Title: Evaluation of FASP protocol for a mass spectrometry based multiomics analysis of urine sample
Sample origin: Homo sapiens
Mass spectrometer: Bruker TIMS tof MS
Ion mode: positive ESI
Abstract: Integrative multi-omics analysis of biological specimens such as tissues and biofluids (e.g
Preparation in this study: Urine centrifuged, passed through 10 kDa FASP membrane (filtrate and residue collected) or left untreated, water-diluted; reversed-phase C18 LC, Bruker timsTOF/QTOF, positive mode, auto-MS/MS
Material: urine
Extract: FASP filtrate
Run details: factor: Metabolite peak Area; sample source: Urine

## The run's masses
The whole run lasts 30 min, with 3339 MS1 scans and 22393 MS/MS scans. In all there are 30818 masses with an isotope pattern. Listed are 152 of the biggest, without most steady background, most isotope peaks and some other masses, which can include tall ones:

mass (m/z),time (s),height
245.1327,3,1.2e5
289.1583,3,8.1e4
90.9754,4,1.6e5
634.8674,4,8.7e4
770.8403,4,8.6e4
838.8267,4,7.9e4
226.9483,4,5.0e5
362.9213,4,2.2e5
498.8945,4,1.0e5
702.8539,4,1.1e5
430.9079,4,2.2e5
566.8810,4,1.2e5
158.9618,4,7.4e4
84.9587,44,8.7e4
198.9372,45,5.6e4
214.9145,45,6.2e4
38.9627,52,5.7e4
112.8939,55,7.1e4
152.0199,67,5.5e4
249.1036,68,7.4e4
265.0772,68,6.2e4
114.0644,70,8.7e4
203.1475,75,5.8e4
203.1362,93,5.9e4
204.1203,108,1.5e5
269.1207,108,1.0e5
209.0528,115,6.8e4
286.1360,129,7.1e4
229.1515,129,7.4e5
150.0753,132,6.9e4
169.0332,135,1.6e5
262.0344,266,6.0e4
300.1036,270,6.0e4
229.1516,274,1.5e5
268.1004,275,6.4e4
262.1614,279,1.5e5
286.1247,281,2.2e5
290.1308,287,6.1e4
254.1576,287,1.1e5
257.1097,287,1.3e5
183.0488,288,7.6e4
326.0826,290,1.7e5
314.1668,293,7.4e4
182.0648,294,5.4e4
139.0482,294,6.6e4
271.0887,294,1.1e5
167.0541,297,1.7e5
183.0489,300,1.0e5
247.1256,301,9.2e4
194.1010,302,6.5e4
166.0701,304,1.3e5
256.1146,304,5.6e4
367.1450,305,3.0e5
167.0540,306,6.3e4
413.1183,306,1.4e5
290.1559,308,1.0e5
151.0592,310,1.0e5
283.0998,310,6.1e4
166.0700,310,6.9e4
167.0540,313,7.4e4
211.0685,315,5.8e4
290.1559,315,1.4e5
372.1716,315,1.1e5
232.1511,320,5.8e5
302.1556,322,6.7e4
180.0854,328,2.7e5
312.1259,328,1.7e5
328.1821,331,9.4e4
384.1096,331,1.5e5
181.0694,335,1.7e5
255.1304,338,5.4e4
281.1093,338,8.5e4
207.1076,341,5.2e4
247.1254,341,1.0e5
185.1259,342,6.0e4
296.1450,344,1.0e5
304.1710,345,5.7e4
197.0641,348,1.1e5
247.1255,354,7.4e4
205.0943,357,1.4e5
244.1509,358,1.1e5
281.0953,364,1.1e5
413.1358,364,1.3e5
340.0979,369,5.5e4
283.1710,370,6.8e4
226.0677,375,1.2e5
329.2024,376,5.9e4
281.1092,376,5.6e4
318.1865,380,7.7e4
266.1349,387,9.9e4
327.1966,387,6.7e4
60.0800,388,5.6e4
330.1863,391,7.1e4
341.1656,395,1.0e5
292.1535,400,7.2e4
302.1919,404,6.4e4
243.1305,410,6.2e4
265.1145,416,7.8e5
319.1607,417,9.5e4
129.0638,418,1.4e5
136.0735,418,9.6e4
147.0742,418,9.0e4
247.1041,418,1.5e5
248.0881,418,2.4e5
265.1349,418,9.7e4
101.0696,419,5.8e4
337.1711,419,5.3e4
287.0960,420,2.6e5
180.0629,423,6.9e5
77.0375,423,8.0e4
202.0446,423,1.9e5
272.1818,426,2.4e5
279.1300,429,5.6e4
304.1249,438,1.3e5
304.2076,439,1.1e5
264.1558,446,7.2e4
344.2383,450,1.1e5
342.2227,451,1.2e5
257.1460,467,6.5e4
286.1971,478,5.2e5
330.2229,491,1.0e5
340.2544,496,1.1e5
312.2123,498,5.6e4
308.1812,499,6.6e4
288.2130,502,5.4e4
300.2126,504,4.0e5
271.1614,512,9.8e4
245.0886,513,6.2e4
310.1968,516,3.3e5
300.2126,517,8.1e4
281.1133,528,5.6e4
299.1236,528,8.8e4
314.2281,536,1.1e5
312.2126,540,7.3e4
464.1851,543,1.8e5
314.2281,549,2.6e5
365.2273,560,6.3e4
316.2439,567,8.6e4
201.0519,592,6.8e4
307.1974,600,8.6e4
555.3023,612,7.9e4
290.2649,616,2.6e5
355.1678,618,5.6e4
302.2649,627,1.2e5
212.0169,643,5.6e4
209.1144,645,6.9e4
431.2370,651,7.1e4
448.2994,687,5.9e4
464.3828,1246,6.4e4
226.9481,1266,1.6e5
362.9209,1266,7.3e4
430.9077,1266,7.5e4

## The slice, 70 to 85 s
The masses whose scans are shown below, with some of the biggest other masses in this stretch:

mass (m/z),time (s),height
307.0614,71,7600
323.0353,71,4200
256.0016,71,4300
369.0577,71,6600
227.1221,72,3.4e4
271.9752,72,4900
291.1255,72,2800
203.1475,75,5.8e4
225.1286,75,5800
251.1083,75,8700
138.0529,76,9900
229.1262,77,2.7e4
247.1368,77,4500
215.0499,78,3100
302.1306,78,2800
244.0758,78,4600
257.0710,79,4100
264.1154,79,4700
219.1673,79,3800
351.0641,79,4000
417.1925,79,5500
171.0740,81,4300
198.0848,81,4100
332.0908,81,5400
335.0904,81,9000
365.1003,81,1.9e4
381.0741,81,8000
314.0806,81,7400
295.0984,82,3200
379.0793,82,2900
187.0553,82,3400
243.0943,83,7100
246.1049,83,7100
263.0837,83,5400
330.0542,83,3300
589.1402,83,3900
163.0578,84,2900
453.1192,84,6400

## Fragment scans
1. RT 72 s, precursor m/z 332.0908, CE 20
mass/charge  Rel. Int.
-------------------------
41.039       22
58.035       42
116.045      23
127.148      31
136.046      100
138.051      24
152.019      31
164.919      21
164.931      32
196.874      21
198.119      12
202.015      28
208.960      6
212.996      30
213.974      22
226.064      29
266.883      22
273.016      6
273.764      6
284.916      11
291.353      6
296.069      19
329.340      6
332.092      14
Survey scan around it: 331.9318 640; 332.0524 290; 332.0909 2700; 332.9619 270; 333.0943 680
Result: Precursor loses 2 H2O to 296.069. Fragments with one fitting formula: 127.148 C9H19+, 41.039 C3H5+.

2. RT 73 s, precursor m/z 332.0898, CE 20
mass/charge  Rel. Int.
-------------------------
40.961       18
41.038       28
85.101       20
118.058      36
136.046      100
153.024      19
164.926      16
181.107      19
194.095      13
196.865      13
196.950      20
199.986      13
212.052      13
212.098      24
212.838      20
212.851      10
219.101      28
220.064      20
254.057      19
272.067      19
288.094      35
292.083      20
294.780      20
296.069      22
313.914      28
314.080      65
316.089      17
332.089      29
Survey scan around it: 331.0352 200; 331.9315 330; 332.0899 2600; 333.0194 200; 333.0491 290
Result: Precursor loses H2O to 314.080, 2 H2O to 296.069. Fragments with one fitting formula: 85.101 C6H13+, 41.038 C3H5+.

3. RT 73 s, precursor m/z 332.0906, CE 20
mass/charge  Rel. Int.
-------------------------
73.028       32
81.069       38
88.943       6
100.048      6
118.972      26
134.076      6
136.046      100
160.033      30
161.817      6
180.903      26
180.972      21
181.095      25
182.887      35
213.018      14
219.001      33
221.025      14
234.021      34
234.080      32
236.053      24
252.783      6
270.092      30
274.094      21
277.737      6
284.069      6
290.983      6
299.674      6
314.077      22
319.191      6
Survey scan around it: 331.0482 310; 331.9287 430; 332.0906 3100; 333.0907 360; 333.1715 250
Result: Fragments with one fitting formula: 100.048 C3H6N3O+, 73.028 C3H5O2+.

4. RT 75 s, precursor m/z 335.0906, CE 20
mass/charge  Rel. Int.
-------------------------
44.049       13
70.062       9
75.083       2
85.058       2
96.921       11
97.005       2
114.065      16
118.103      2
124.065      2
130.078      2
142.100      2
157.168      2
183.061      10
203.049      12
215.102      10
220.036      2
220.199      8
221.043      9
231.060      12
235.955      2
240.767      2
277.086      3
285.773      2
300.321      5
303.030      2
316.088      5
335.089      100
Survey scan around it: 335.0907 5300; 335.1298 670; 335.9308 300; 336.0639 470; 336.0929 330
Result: Precursor loses C5H8O4 to 203.049. Fragments with one fitting formula: 44.049 C2H6N+.

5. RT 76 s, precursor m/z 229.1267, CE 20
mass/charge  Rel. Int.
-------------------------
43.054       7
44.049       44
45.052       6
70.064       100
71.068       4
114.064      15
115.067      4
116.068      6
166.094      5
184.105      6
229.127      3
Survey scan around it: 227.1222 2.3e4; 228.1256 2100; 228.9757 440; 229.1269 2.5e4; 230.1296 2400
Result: Ion C9H17N4O3+, likely [M+H]+ of C9H16N4O3; structure open. Estimated probability 0.99.
Ranked candidates for C9H16N4O3 [M+H]+:
- CC1NC(=NCCCC(N)C(=O)O)N=C1O (23%)
- CN1CC(=O)NC1=NCCCC(N)C(=O)O (in silico) (5%)
- CC1N=C(NC(CCCN)C(=O)O)NC1=O (4%)
- other (68%)
Peak formulas, by exact mass:
- 229.127 C9H17N4O3+ precursor
- 184.105 C8H14N3O2+ (loss of CH3NO)
- 114.064 C4H8N3O+ (loss of C5H9NO2)
- 70.064 C4H8N+ (loss of C5H9N3O3)
- 44.049 C2H6N+ (loss of C7H11N3O3)
- 43.054 C3H7+ (loss of C6H10N4O3)

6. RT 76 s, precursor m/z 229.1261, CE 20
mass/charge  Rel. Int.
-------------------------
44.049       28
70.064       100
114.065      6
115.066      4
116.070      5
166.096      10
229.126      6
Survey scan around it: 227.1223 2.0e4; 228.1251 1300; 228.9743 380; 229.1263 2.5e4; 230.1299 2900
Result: Ion C9H17N4O3+, likely [M+H]+ of C9H16N4O3; structure open. Estimated probability 0.99.
Ranked candidates for C9H16N4O3 [M+H]+:
- CC1NC(=NCCCC(N)C(=O)O)N=C1O (23%)
- CN1CC(=O)NC1=NCCCC(N)C(=O)O (in silico) (5%)
- CC1N=C(NC(CCCN)C(=O)O)NC1=O (4%)
- other (68%)
Peak formulas, by exact mass:
- 229.126 C9H17N4O3+ precursor
- 166.096 C8H12N3O+ (loss of CH5NO2)
- 116.070 C5H10NO2+ (loss of C4H7N3O)
- 114.065 C4H8N3O+ (loss of C5H9NO2)
- 70.064 C4H8N+ (loss of C5H9N3O3)
- 44.049 C2H6N+ (loss of C7H11N3O3)

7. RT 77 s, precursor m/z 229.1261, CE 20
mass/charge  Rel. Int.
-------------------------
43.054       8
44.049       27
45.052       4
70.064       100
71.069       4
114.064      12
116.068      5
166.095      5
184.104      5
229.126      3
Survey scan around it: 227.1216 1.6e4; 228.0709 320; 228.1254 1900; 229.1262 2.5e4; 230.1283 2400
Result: Ion C9H17N4O3+, likely [M+H]+ of C9H16N4O3; structure open. Estimated probability 0.99.
Ranked candidates for C9H16N4O3 [M+H]+:
- CC1NC(=NCCCC(N)C(=O)O)N=C1O (23%)
- CN1CC(=O)NC1=NCCCC(N)C(=O)O (in silico) (5%)
- CC1N=C(NC(CCCN)C(=O)O)NC1=O (4%)
- other (68%)
Peak formulas, by exact mass:
- 229.126 C9H17N4O3+ precursor
- 166.095 C8H12N3O+ (loss of CH5NO2)
- 114.064 C4H8N3O+ (loss of C5H9NO2)
- 70.064 C4H8N+ (loss of C5H9N3O3)
- 44.049 C2H6N+ (loss of C7H11N3O3)
- 43.054 C3H7+ (loss of C6H10N4O3)

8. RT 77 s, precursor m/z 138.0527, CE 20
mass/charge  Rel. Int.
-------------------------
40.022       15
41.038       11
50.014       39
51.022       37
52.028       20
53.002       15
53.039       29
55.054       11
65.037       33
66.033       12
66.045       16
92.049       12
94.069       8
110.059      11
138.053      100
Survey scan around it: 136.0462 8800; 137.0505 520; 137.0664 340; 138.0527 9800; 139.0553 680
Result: Best ion formula, uncertain: C7H8NO2+. Estimated probability 0.68.
Peak formulas, by exact mass:
- 138.053 C7H8NO2+ precursor
- 110.059 C6H8NO+ (loss of CO)
- 92.049 C6H6N+ (loss of CH2O2)
- 66.033 C4H4N+ (loss of C3H4O2)
- 65.037 C5H5+ (loss of C2H3NO2)
- 55.054 C4H7+ (loss of C3HNO2)
- 53.039 C4H5+ (loss of C3H3NO2)
- 53.002 C3HO+ (loss of C4H7NO)
- 51.022 C4H3+ (loss of C3H5NO2)
- 41.038 C3H5+ (loss of C4H3NO2)

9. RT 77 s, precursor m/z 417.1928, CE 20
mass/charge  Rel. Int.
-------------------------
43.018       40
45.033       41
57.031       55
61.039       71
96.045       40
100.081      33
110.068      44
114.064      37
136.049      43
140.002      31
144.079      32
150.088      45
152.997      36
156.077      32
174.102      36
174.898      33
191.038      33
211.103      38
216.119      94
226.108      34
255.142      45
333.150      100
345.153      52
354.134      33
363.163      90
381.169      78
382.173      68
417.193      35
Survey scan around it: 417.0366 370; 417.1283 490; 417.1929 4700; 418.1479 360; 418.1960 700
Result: Precursor loses 3 H2O to 363.163, C6H10O5 to 255.142. Fragments with one fitting formula: 96.045 C5H6NO+, 45.033 C2H5O+, 43.018 C2H3O+.

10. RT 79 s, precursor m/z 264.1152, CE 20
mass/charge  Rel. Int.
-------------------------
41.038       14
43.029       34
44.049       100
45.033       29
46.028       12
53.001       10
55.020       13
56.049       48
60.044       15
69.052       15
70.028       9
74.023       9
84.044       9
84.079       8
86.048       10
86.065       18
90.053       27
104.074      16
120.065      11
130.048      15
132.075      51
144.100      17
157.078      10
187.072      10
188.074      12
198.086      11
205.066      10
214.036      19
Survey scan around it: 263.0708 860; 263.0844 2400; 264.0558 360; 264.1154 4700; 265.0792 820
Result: Precursor loses C5H8O4 to 132.075. Fragments with one fitting formula: 120.065 C4H10NO3+, 90.053 C3H8NO2+, 84.079 C5H10N+, 74.023 C2H4NO2+, 70.028 C3H4NO+, 60.044 C2H6NO+, 56.049 C3H6N+, 45.033 C2H5O+, 44.049 C2H6N+, 41.038 C3H5+.

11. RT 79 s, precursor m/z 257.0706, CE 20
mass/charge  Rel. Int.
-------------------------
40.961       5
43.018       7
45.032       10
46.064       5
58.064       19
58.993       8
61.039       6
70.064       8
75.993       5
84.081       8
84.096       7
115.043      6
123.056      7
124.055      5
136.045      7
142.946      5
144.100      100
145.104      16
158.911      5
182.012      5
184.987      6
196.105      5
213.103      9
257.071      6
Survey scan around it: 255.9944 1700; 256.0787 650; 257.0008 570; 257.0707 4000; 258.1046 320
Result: Fragments with one fitting formula: 84.081 C5H10N+, 70.064 C4H8N+, 58.064 C3H8N+, 46.064 C2H8N+, 45.032 C2H5O+, 43.018 C2H3O+.

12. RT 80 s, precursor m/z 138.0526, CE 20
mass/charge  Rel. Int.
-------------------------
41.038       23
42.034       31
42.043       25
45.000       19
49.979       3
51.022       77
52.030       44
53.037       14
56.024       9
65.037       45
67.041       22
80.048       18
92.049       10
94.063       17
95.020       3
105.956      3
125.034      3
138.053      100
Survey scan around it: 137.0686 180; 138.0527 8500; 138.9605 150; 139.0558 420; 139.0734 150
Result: The ion is C7H8NO2+. Estimated probability 1.00.
Ranked candidates:
- Trigonelline, C[n+]1cccc(C(=O)[O-])c1 as [M]+ (20%)
- Homarine, C[n+]1ccccc1C(=O)[O-] as [M+H]+ (4%)
- other (76%)
Peak formulas, by exact mass:
- 138.053 C7H8NO2+ precursor
- 94.063 C6H8N+ (loss of CO2)
- 92.049 C6H6N+ (loss of CH2O2)
- 80.048 C5H6N+ (loss of C2H2O2)
- 65.037 C5H5+ (loss of C2H3NO2)
- 53.037 C4H5+ (loss of C3H3NO2)
- 51.022 C4H3+ (loss of C3H5NO2)
- 42.034 C2H4N+ (loss of C5H4O2)
- 41.038 C3H5+ (loss of C4H3NO2)

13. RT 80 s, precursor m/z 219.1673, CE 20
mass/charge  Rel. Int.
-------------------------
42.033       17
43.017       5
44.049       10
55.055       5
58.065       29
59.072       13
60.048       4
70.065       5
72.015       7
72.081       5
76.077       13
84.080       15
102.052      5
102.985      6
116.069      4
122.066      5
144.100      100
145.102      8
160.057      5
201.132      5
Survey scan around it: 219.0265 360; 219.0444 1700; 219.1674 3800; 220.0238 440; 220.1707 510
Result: Best ion formula, uncertain: C10H23N2O3+. Estimated probability 0.81.
Peak formulas, by exact mass:
- 144.100 C7H14NO2+ (loss of C3H9NO)
- 116.069 C5H10NO2+ (loss of C5H13NO)
- 84.080 C5H10N+ (loss of C5H13NO3)
- 76.077 C3H10NO+ (loss of C7H13NO2)
- 72.081 C4H10N+ (loss of C6H13NO3)
- 70.065 C4H8N+ (loss of C6H15NO3)
- 58.065 C3H8N+ (loss of C7H15NO3)
- 55.055 C4H7+ (loss of C6H16N2O3)
- 44.049 C2H6N+ (loss of C8H17NO3)
- 43.017 C2H3O+ (loss of C8H20N2O2)
- 42.033 C2H4N+ (loss of C8H19NO3)

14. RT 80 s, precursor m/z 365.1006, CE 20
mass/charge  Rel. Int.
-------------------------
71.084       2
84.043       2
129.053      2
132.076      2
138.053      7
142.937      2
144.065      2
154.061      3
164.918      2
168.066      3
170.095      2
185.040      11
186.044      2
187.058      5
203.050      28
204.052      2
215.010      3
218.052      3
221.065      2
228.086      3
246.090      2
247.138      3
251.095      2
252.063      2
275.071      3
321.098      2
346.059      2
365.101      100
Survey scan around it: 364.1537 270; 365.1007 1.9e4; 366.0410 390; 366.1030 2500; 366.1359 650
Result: Best ion formula, uncertain: C12H22NaO11+. Estimated probability 0.69.
Peak formulas, by exact mass:
- 365.101 C12H22NaO11+ precursor
- 275.071 C9H16NaO8+ (loss of C3H6O3)
- 221.065 C8H13O7+ (loss of C4H9NaO4)
- 203.050 C6H12NaO6+ (loss of C6H10O5)
- 185.040 C6H10NaO5+ (loss of C6H12O6)
- 71.084 C5H11+

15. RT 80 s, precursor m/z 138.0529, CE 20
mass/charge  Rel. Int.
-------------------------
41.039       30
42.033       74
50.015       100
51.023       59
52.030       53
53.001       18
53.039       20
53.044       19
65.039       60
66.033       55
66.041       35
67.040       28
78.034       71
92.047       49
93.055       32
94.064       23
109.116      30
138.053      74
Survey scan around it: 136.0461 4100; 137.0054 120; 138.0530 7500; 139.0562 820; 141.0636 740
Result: The ion is C7H8NO2+. Estimated probability 1.00.
Peak formulas, by exact mass:
- 138.053 C7H8NO2+ precursor
- 94.064 C6H8N+ (loss of CO2)
- 78.034 C5H4N+ (loss of C2H4O2)
- 66.033 C4H4N+ (loss of C3H4O2)
- 65.039 C5H5+ (loss of C2H3NO2)
- 53.039 C4H5+ (loss of C3H3NO2)
- 53.001 C3HO+ (loss of C4H7NO)
- 51.023 C4H3+ (loss of C3H5NO2)
- 42.033 C2H4N+ (loss of C5H4O2)
- 41.039 C3H5+ (loss of C4H3NO2)

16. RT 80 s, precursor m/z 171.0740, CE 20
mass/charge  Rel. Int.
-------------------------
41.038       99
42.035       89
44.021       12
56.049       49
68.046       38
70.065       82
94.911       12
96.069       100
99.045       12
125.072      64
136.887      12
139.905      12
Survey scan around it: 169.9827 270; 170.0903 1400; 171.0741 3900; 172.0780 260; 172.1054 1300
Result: Tentative formulas, best first: C7H11N2O3+, score 0.86. Top candidate: [M+H]+ of C7H10N2O3. Under C7H11N2O3+: fragments: 125.072 C6H9N2O+, 99.045 C5H7O2+, 70.065 C4H8N+, 56.049 C3H6N+, 42.035 C2H4N+, 41.038 C3H5+.

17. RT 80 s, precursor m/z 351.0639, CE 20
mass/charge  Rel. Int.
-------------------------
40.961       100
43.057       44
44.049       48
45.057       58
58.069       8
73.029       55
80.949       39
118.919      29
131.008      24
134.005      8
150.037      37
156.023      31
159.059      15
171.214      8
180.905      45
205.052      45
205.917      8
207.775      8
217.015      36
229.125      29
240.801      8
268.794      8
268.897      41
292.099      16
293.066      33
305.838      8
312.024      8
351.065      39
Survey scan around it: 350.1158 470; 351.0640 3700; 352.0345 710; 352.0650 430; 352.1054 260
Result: Fragments with one fitting formula: 73.029 C3H5O2+, 44.049 C2H6N+.

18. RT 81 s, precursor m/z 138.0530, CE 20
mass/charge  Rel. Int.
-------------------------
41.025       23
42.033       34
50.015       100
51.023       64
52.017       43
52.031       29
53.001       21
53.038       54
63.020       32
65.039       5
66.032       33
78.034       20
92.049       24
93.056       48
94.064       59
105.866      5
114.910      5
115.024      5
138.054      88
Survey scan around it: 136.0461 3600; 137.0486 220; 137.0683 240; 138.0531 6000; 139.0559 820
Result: The ion is C7H8NO2+. Estimated probability 1.00.
Peak formulas, by exact mass:
- 138.054 C7H8NO2+ precursor
- 94.064 C6H8N+ (loss of CO2)
- 92.049 C6H6N+ (loss of CH2O2)
- 78.034 C5H4N+ (loss of C2H4O2)
- 66.032 C4H4N+ (loss of C3H4O2)
- 65.039 C5H5+ (loss of C2H3NO2)
- 53.038 C4H5+ (loss of C3H3NO2)
- 53.001 C3HO+ (loss of C4H7NO)
- 52.017 C3H2N+ (loss of C4H6O2)
- 51.023 C4H3+ (loss of C3H5NO2)
- 42.033 C2H4N+ (loss of C5H4O2)

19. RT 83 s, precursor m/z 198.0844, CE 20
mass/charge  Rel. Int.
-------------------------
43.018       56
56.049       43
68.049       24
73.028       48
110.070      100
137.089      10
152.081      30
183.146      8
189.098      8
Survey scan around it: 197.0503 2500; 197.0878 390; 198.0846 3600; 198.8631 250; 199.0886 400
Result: C8H11N3O3, seen as [M+H]+; assigned to N-Acetylhistidine, CC(=O)NC(Cc1cnc[nH]1)C(=O)O. Estimated probability 0.97.
Ranked candidates for C8H11N3O3 [M+H]+:
- N-Acetylhistidine, CC(=O)NC(Cc1cnc[nH]1)C(=O)O (97%)
- other (3%)
Peak formulas, by exact mass:
- 152.081 C7H10N3O+ (loss of CH2O2)
- 110.070 C5H8N3+ histidine immonium
- 73.028 C3H5O2+ (loss of C5H7N3O)
- 68.049 C4H6N+ (loss of C4H6N2O3)
- 56.049 C3H6N+ (loss of C5H6N2O3)
- 43.018 C2H3O+ (loss of C6H9N3O2)

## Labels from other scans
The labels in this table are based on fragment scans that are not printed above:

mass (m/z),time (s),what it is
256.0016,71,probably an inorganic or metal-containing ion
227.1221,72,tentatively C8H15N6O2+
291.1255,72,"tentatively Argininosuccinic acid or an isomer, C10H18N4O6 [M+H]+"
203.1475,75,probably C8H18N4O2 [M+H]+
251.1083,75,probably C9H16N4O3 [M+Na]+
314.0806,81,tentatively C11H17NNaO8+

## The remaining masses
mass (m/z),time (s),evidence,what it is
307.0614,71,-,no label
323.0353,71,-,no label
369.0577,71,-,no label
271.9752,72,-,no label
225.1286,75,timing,probably [M+Na]+ of the molecule that gives 203.1475 (C8H18N4O2)
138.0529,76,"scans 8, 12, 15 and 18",tentatively C7H8NO2+
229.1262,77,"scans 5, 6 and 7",probably C9H16N4O3 [M+H]+
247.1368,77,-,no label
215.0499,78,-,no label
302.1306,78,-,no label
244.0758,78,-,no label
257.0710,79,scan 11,no label
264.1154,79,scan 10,no label
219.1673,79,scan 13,tentatively C10H23N2O3+
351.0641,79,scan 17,no label
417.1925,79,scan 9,no label
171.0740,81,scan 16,no label
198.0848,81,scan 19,"N-Acetylhistidine, C8H11N3O3 [M+H]+"
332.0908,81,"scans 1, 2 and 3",no label
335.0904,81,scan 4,no label
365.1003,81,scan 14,tentatively C12H22NaO11+
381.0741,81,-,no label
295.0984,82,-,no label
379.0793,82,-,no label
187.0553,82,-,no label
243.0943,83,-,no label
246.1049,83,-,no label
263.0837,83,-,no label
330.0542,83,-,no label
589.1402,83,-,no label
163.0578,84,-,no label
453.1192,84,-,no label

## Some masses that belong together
- At 75 s, 2 masses probably come from one molecule, C8H18N4O2: 203.1475 [M+H]+ and 225.1286 [M+Na]+.